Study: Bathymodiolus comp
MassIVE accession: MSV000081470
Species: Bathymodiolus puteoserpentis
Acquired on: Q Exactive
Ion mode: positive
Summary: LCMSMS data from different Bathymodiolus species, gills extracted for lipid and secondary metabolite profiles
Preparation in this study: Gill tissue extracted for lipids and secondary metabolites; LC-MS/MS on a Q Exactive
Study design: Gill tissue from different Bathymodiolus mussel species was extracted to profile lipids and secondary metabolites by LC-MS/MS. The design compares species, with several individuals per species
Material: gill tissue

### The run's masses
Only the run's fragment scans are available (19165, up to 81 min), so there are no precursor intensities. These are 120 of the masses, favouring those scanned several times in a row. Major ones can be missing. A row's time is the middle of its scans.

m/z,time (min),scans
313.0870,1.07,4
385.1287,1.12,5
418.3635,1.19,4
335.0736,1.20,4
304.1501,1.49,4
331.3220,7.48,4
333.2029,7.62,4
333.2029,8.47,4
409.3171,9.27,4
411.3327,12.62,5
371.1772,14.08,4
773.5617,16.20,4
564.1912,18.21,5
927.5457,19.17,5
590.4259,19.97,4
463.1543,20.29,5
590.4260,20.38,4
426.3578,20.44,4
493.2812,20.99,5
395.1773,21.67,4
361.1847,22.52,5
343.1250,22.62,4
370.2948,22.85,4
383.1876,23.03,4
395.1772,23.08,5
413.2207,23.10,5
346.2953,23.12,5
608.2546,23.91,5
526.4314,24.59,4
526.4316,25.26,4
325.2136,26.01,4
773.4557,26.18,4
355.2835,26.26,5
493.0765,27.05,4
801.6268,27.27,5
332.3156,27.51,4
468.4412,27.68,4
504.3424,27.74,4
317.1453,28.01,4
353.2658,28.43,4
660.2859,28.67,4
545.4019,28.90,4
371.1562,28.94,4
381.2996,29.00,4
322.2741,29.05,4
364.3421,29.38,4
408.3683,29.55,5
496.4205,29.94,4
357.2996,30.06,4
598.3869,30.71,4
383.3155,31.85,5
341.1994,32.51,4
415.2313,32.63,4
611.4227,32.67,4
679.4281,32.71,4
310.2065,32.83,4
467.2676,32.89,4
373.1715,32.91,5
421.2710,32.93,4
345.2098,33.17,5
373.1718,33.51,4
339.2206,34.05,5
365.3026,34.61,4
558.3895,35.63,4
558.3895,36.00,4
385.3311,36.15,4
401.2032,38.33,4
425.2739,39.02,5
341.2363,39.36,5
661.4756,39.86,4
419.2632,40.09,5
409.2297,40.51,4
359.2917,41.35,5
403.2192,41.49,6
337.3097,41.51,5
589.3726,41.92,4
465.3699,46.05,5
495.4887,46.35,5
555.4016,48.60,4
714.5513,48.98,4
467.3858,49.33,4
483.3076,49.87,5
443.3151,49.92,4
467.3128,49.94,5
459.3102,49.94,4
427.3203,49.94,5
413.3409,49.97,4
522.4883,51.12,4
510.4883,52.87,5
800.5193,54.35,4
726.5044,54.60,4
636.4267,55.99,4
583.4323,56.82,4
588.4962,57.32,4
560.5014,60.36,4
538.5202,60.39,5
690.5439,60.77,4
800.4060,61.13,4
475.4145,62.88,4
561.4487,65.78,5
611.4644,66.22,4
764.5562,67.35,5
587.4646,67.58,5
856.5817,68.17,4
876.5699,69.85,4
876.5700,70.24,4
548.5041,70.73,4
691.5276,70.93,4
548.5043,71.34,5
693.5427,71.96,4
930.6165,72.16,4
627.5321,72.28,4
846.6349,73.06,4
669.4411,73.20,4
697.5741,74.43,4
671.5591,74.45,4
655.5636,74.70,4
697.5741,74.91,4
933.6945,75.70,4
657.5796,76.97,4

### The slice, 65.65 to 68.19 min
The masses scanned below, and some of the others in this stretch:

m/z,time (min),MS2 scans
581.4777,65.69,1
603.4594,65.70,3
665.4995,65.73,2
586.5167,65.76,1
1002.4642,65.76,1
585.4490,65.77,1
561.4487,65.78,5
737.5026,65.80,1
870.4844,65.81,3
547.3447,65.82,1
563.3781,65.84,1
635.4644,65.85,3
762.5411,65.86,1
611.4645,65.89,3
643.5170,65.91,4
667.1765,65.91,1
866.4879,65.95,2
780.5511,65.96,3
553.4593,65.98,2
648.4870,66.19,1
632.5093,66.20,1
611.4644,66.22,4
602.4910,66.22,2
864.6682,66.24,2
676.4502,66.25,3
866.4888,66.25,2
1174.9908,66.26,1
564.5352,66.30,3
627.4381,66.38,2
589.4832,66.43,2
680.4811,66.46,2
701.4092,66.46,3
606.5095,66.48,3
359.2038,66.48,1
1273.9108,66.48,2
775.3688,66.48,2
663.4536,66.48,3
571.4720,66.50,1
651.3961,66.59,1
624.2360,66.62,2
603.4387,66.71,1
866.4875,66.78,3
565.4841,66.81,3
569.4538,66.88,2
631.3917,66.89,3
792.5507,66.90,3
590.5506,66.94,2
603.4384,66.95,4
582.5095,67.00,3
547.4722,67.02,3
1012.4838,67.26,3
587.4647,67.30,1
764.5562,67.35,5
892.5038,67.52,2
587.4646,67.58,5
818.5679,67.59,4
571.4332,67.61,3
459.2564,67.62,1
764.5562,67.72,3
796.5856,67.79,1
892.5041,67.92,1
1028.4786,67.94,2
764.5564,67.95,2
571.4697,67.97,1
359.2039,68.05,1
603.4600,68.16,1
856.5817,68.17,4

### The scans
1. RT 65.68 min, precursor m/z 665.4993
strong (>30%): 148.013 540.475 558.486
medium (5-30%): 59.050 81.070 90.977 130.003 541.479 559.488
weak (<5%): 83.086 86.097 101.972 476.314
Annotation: Ion formula C36H71N2NaO5P+; adduct and structure open. This ion alone may not settle the call.

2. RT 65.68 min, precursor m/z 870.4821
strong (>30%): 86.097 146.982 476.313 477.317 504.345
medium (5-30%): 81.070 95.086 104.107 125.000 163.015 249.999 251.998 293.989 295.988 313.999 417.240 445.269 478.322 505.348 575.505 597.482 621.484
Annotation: Fragments with one fitting formula: 104.107 C5H14NO+, 95.086 C7H11+, 86.097 C5H12N+, 81.070 C6H9+.

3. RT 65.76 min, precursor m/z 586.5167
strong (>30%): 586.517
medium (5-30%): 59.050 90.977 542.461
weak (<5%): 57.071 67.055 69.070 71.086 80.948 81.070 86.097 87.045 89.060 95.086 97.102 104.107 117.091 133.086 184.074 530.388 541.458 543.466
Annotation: Ion formula probably C36H69NNaO3+. This ion alone may not settle the call.

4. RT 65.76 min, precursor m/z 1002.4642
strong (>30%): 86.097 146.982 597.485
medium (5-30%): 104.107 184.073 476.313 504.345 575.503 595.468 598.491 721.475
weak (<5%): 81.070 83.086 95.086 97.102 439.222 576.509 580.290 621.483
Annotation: Fragments with one fitting formula: 104.107 C5H14NO+, 86.097 C5H12N+.

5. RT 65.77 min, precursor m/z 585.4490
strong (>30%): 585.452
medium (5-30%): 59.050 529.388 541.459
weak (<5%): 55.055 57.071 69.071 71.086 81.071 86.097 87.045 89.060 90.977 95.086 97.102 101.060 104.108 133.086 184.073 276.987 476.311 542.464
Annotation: Precursor loses C4H8 to 529.388. Fragments with one fitting formula: 104.108 C5H14NO+, 101.060 C5H9O2+, 89.060 C4H9O2+, 86.097 C5H12N+, 69.071 C5H9+.

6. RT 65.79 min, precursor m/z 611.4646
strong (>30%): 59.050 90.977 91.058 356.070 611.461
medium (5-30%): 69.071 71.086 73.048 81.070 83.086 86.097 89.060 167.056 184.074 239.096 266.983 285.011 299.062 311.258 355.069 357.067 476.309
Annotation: Fragments with one fitting formula: 89.060 C4H9O2+, 86.097 C5H12N+, 81.070 C6H9+, 71.086 C5H11+, 69.071 C5H9+.

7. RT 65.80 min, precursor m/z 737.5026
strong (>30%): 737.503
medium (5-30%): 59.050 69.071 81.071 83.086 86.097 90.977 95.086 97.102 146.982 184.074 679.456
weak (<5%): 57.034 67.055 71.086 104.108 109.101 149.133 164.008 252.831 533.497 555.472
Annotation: Fragments with one fitting formula: 95.086 C7H11+, 86.097 C5H12N+, 83.086 C6H11+, 81.071 C6H9+, 69.071 C5H9+.

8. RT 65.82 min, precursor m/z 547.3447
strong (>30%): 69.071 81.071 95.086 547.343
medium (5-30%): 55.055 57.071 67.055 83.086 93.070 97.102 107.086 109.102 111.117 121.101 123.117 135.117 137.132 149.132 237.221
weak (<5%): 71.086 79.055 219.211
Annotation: Fragments with one fitting formula: 121.101 C9H13+, 95.086 C7H11+, 83.086 C6H11+, 81.071 C6H9+, 69.071 C5H9+. Candidate ion formulas, none certain: C32H51O5S+, score 0.37.

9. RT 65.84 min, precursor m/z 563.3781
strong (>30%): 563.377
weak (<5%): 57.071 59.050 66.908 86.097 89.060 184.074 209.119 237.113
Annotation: Fragments with one fitting formula: 89.060 C4H9O2+, 86.097 C5H12N+, 57.071 C4H9+.

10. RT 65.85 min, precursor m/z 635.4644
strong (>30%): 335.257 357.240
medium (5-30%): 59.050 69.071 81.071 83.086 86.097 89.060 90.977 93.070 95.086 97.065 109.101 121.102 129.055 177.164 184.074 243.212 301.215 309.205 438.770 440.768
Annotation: Fragments with one fitting formula: 121.102 C9H13+, 95.086 C7H11+, 93.070 C7H9+, 89.060 C4H9O2+, 81.071 C6H9+.

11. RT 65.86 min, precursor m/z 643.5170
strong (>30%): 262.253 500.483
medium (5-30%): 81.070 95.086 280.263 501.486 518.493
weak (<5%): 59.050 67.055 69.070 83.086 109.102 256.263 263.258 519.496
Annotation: Assigned ions: 518.493 C34H64NO2+, 500.483 C34H62NO+, 262.253 C18H32N+, 95.086 C7H11+, 81.070 C6H9+, 69.070 C5H9+. [M+H]+ of C36H71N2O5P; a weak lead is CCCCCCCCCC=CCCC=CC(O)C(COP(=O)(O)CCN)NC(=O)CCCCCCCCCCCCCCC or something close to it. Class: Sphingolipids.
Chance of each structure for C36H71N2O5P [M+H]+:
CCCCCCCCCC=CCCC=CC(O)C(COP(=O)(O)CCN)NC(=O)CCCCCCCCCCCCCCC: 0.28
something else: 0.72

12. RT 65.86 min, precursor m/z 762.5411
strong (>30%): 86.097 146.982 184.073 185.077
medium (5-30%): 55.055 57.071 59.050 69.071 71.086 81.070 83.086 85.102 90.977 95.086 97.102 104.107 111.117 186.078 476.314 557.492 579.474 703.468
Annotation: Ion formula probably C42H78NNaO7P+. This ion alone may not settle the call.

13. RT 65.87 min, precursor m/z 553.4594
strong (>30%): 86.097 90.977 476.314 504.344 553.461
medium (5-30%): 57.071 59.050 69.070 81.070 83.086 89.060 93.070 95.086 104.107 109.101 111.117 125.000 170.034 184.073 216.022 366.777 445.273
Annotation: Fragments with one fitting formula: 95.086 C7H11+, 86.097 C5H12N+, 83.086 C6H11+, 81.070 C6H9+, 69.070 C5H9+.

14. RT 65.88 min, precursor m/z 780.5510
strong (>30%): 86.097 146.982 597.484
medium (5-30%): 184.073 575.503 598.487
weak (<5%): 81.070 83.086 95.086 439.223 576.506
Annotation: Peaks explained: 146.982 C2H5NaO4P+, 86.097 C5H12N+. C42H80NNaO8P+; most likely C42H80NO8P as [M+Na]+. No structure assigned. Class: Glycerophospholipids.

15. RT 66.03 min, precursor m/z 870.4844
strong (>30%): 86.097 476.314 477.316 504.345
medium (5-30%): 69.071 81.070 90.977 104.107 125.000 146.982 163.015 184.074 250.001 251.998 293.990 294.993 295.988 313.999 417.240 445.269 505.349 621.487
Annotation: Fragments with one fitting formula: 104.107 C5H14NO+, 86.097 C5H12N+, 81.070 C6H9+, 69.071 C5H9+.

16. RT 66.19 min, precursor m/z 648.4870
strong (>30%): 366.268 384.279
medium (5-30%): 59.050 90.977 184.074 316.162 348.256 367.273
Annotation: Ion formula probably C35H69NO7P+. The selected precursor is its M+2 isotope peak.

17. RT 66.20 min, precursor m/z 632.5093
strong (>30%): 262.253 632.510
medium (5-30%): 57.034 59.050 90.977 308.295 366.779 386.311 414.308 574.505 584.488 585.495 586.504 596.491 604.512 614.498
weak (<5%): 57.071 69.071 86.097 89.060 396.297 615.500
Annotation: Precursor loses 2 H2O to 596.491. Assigned ions: 596.491 C35H66NO6+, 574.505 C33H68NO6+, 308.295 C20H38NO+, 59.050 C3H7O+. Ion formula probably C35H70NO8+.

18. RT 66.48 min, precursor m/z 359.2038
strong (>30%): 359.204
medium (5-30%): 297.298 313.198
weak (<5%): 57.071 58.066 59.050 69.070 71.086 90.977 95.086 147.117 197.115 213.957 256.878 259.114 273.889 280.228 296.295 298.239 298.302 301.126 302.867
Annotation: Precursor loses CH2O2 to 313.198. Fragments with one fitting formula: 95.086 C7H11+, 71.086 C5H11+, 69.070 C5H9+, 59.050 C3H7O+, 58.066 C3H8N+.

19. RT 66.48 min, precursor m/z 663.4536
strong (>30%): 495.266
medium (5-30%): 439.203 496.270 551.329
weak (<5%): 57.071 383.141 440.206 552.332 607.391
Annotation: [M+H]+ of C42H63O4P, probably Tris(2,4-di-tert-butylphenyl)phosphate, CC(C)(C)c1ccc(OP(=O)(Oc2ccc(C(C)(C)C)cc2C(C)(C)C)Oc2ccc(C(C)(C)C)cc2C(C)(C)C)c(C(C)(C)C)c1. Class: Organic phosphoric acids and derivatives.
Chance of each structure for C42H63O4P [M+H]+:
Tris(2,4-di-tert-butylphenyl)phosphate, CC(C)(C)c1ccc(OP(=O)(Oc2ccc(C(C)(C)C)cc2C(C)(C)C)Oc2ccc(C(C)(C)C)cc2C(C)(C)C)c(C(C)(C)C)c1: 0.83
something else: 0.17

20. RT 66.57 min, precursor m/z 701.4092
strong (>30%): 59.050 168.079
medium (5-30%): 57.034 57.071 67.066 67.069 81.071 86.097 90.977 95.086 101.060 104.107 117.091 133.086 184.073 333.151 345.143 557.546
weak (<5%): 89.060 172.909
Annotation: Comes out with scan 19, and together they fit one molecule, C42H63O4P, as [M+H]+ there and [M+K]+ here. The ion is then C42H63KO4P+.

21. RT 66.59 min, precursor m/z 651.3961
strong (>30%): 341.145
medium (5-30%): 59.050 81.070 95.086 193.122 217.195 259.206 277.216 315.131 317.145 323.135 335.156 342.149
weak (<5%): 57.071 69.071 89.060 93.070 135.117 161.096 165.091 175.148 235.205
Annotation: Fragments with one fitting formula: 95.086 C7H11+, 81.070 C6H9+.

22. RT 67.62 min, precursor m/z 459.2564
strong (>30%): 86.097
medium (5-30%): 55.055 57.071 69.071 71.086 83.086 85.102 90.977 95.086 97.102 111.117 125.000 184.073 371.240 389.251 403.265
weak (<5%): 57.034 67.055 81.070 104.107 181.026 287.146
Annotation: Fragments with one fitting formula: 97.102 C7H13+, 86.097 C5H12N+, 83.086 C6H11+, 71.086 C5H11+, 69.071 C5H9+.

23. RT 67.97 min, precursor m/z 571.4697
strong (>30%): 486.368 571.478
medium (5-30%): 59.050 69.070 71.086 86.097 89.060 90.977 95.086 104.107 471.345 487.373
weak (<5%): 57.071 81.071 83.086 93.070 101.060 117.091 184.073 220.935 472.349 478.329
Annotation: Fragments with one fitting formula: 104.107 C5H14NO+, 95.086 C7H11+, 89.060 C4H9O2+, 86.097 C5H12N+, 71.086 C5H11+.

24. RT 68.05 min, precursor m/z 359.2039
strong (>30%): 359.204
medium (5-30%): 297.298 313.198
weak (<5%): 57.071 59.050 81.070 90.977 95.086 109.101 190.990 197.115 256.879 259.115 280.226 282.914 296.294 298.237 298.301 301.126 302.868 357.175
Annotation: Precursor loses CH2O2 to 313.198. Fragments with one fitting formula: 109.101 C8H13+, 59.050 C3H7O+, 57.071 C4H9+.

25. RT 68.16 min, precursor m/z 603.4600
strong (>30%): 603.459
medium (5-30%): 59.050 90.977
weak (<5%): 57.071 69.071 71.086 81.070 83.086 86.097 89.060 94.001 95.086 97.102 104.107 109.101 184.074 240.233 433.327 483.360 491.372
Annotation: Fragments with one fitting formula: 95.086 C7H11+, 86.097 C5H12N+, 83.086 C6H11+, 81.070 C6H9+, 71.086 C5H11+.

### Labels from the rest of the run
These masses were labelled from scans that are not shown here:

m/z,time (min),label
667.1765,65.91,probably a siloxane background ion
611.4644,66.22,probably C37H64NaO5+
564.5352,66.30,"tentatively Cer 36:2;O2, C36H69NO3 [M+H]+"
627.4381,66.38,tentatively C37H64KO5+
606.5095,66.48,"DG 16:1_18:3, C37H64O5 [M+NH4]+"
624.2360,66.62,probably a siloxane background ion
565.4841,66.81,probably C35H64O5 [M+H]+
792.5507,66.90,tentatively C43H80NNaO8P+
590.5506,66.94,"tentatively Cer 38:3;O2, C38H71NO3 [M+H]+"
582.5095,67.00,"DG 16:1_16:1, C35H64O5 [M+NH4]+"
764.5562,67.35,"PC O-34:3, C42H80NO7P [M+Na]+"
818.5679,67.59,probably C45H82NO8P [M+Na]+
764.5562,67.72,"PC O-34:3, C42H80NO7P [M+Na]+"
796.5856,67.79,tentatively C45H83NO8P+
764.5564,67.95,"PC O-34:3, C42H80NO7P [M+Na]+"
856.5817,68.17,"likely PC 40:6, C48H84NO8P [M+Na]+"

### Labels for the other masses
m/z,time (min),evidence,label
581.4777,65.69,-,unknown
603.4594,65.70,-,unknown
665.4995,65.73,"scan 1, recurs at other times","probably C36H71N2NaO5P+ (perhaps background, or a peak's tail)"
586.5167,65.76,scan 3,tentatively C36H69NNaO3+
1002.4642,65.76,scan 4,unknown
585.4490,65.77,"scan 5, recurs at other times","unknown (perhaps background, or a peak's tail)"
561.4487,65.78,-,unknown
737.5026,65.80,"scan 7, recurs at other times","unknown (perhaps background, or a peak's tail)"
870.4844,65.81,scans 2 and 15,unknown
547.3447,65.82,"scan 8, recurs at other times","unknown (perhaps background, or a peak's tail)"
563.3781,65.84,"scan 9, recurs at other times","unknown (perhaps background, or a peak's tail)"
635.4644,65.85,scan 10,unknown
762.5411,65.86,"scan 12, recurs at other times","tentatively C42H78NNaO7P+ (perhaps background, or a peak's tail)"
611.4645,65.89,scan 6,unknown
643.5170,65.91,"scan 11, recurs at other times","tentatively CCCCCCCCCC=CCCC=CC(O)C(COP(=O)(O)CCN)NC(=O)CCCCCCCCCCCCCCC or an isomer, C36H71N2O5P [M+H]+ (perhaps background, or a peak's tail)"
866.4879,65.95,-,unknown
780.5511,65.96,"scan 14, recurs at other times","probably C42H80NO8P [M+Na]+ (perhaps background, or a peak's tail)"
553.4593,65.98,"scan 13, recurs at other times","unknown (perhaps background, or a peak's tail)"
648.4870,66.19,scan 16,perhaps an isotope peak of C35H69NO7P+
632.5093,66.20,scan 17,tentatively C35H70NO8+
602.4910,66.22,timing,probably [M+K]+ of the molecule that gives 564.5352 (tentatively Cer 36:2;O2)
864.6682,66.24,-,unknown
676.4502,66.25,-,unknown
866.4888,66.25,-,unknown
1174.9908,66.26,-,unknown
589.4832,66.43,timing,probably [M+H]+ of the molecule that gives 606.5095 (DG 16:1_18:3)
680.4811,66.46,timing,"probably [M+NH4]+ of the molecule that gives 663.4536 (likely Tris(2,4-di-tert-butylphenyl)phosphate), usually a lab contaminant"
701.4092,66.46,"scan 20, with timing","probably [M+K]+ of the molecule that gives 663.4536 (likely Tris(2,4-di-tert-butylphenyl)phosphate), usually a lab contaminant"
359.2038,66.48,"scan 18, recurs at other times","unknown (perhaps background, or a peak's tail)"
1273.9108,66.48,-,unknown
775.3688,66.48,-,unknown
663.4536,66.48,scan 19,"likely Tris(2,4-di-tert-butylphenyl)phosphate, C42H63O4P [M+H]+, usually a lab contaminant"
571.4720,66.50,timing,probably [M+H-H2O]+ of the molecule that gives 606.5095 (DG 16:1_18:3)
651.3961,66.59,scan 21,unknown
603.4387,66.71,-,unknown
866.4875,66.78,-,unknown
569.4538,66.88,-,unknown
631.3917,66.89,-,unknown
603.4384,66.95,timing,probably [M+K]+ of the molecule that gives 582.5095 (DG 16:1_16:1)
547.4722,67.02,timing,probably [M+H-H2O]+ of the molecule that gives 582.5095 (DG 16:1_16:1)
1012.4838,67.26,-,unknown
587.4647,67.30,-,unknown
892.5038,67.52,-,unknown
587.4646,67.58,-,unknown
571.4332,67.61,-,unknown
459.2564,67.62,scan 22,unknown
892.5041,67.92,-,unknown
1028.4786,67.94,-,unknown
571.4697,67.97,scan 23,unknown
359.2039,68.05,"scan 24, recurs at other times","unknown (perhaps background, or a peak's tail)"
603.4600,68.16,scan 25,unknown

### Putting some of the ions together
- At 66.30 min, 2 masses probably come from one molecule, tentatively Cer 36:2;O2 (C36H69NO3): 564.5352 [M+H]+ and 602.4910 [M+K]+.
- At 66.48 min, 3 masses probably come from one molecule, DG 16:1_18:3 (C37H64O5): 606.5095 [M+NH4]+, 589.4832 [M+H]+ and 571.4720 [M+H-H2O]+.
- At 66.48 min, 3 masses probably come from one molecule, likely Tris(2,4-di-tert-butylphenyl)phosphate (C42H63O4P), usually a lab contaminant: 663.4536 [M+H]+, 680.4811 [M+NH4]+ and 701.4092 [M+K]+.
- At 67.00 min, 3 masses probably come from one molecule, DG 16:1_16:1 (C35H64O5): 582.5095 [M+NH4]+, 603.4384 [M+K]+ and 547.4722 [M+H-H2O]+.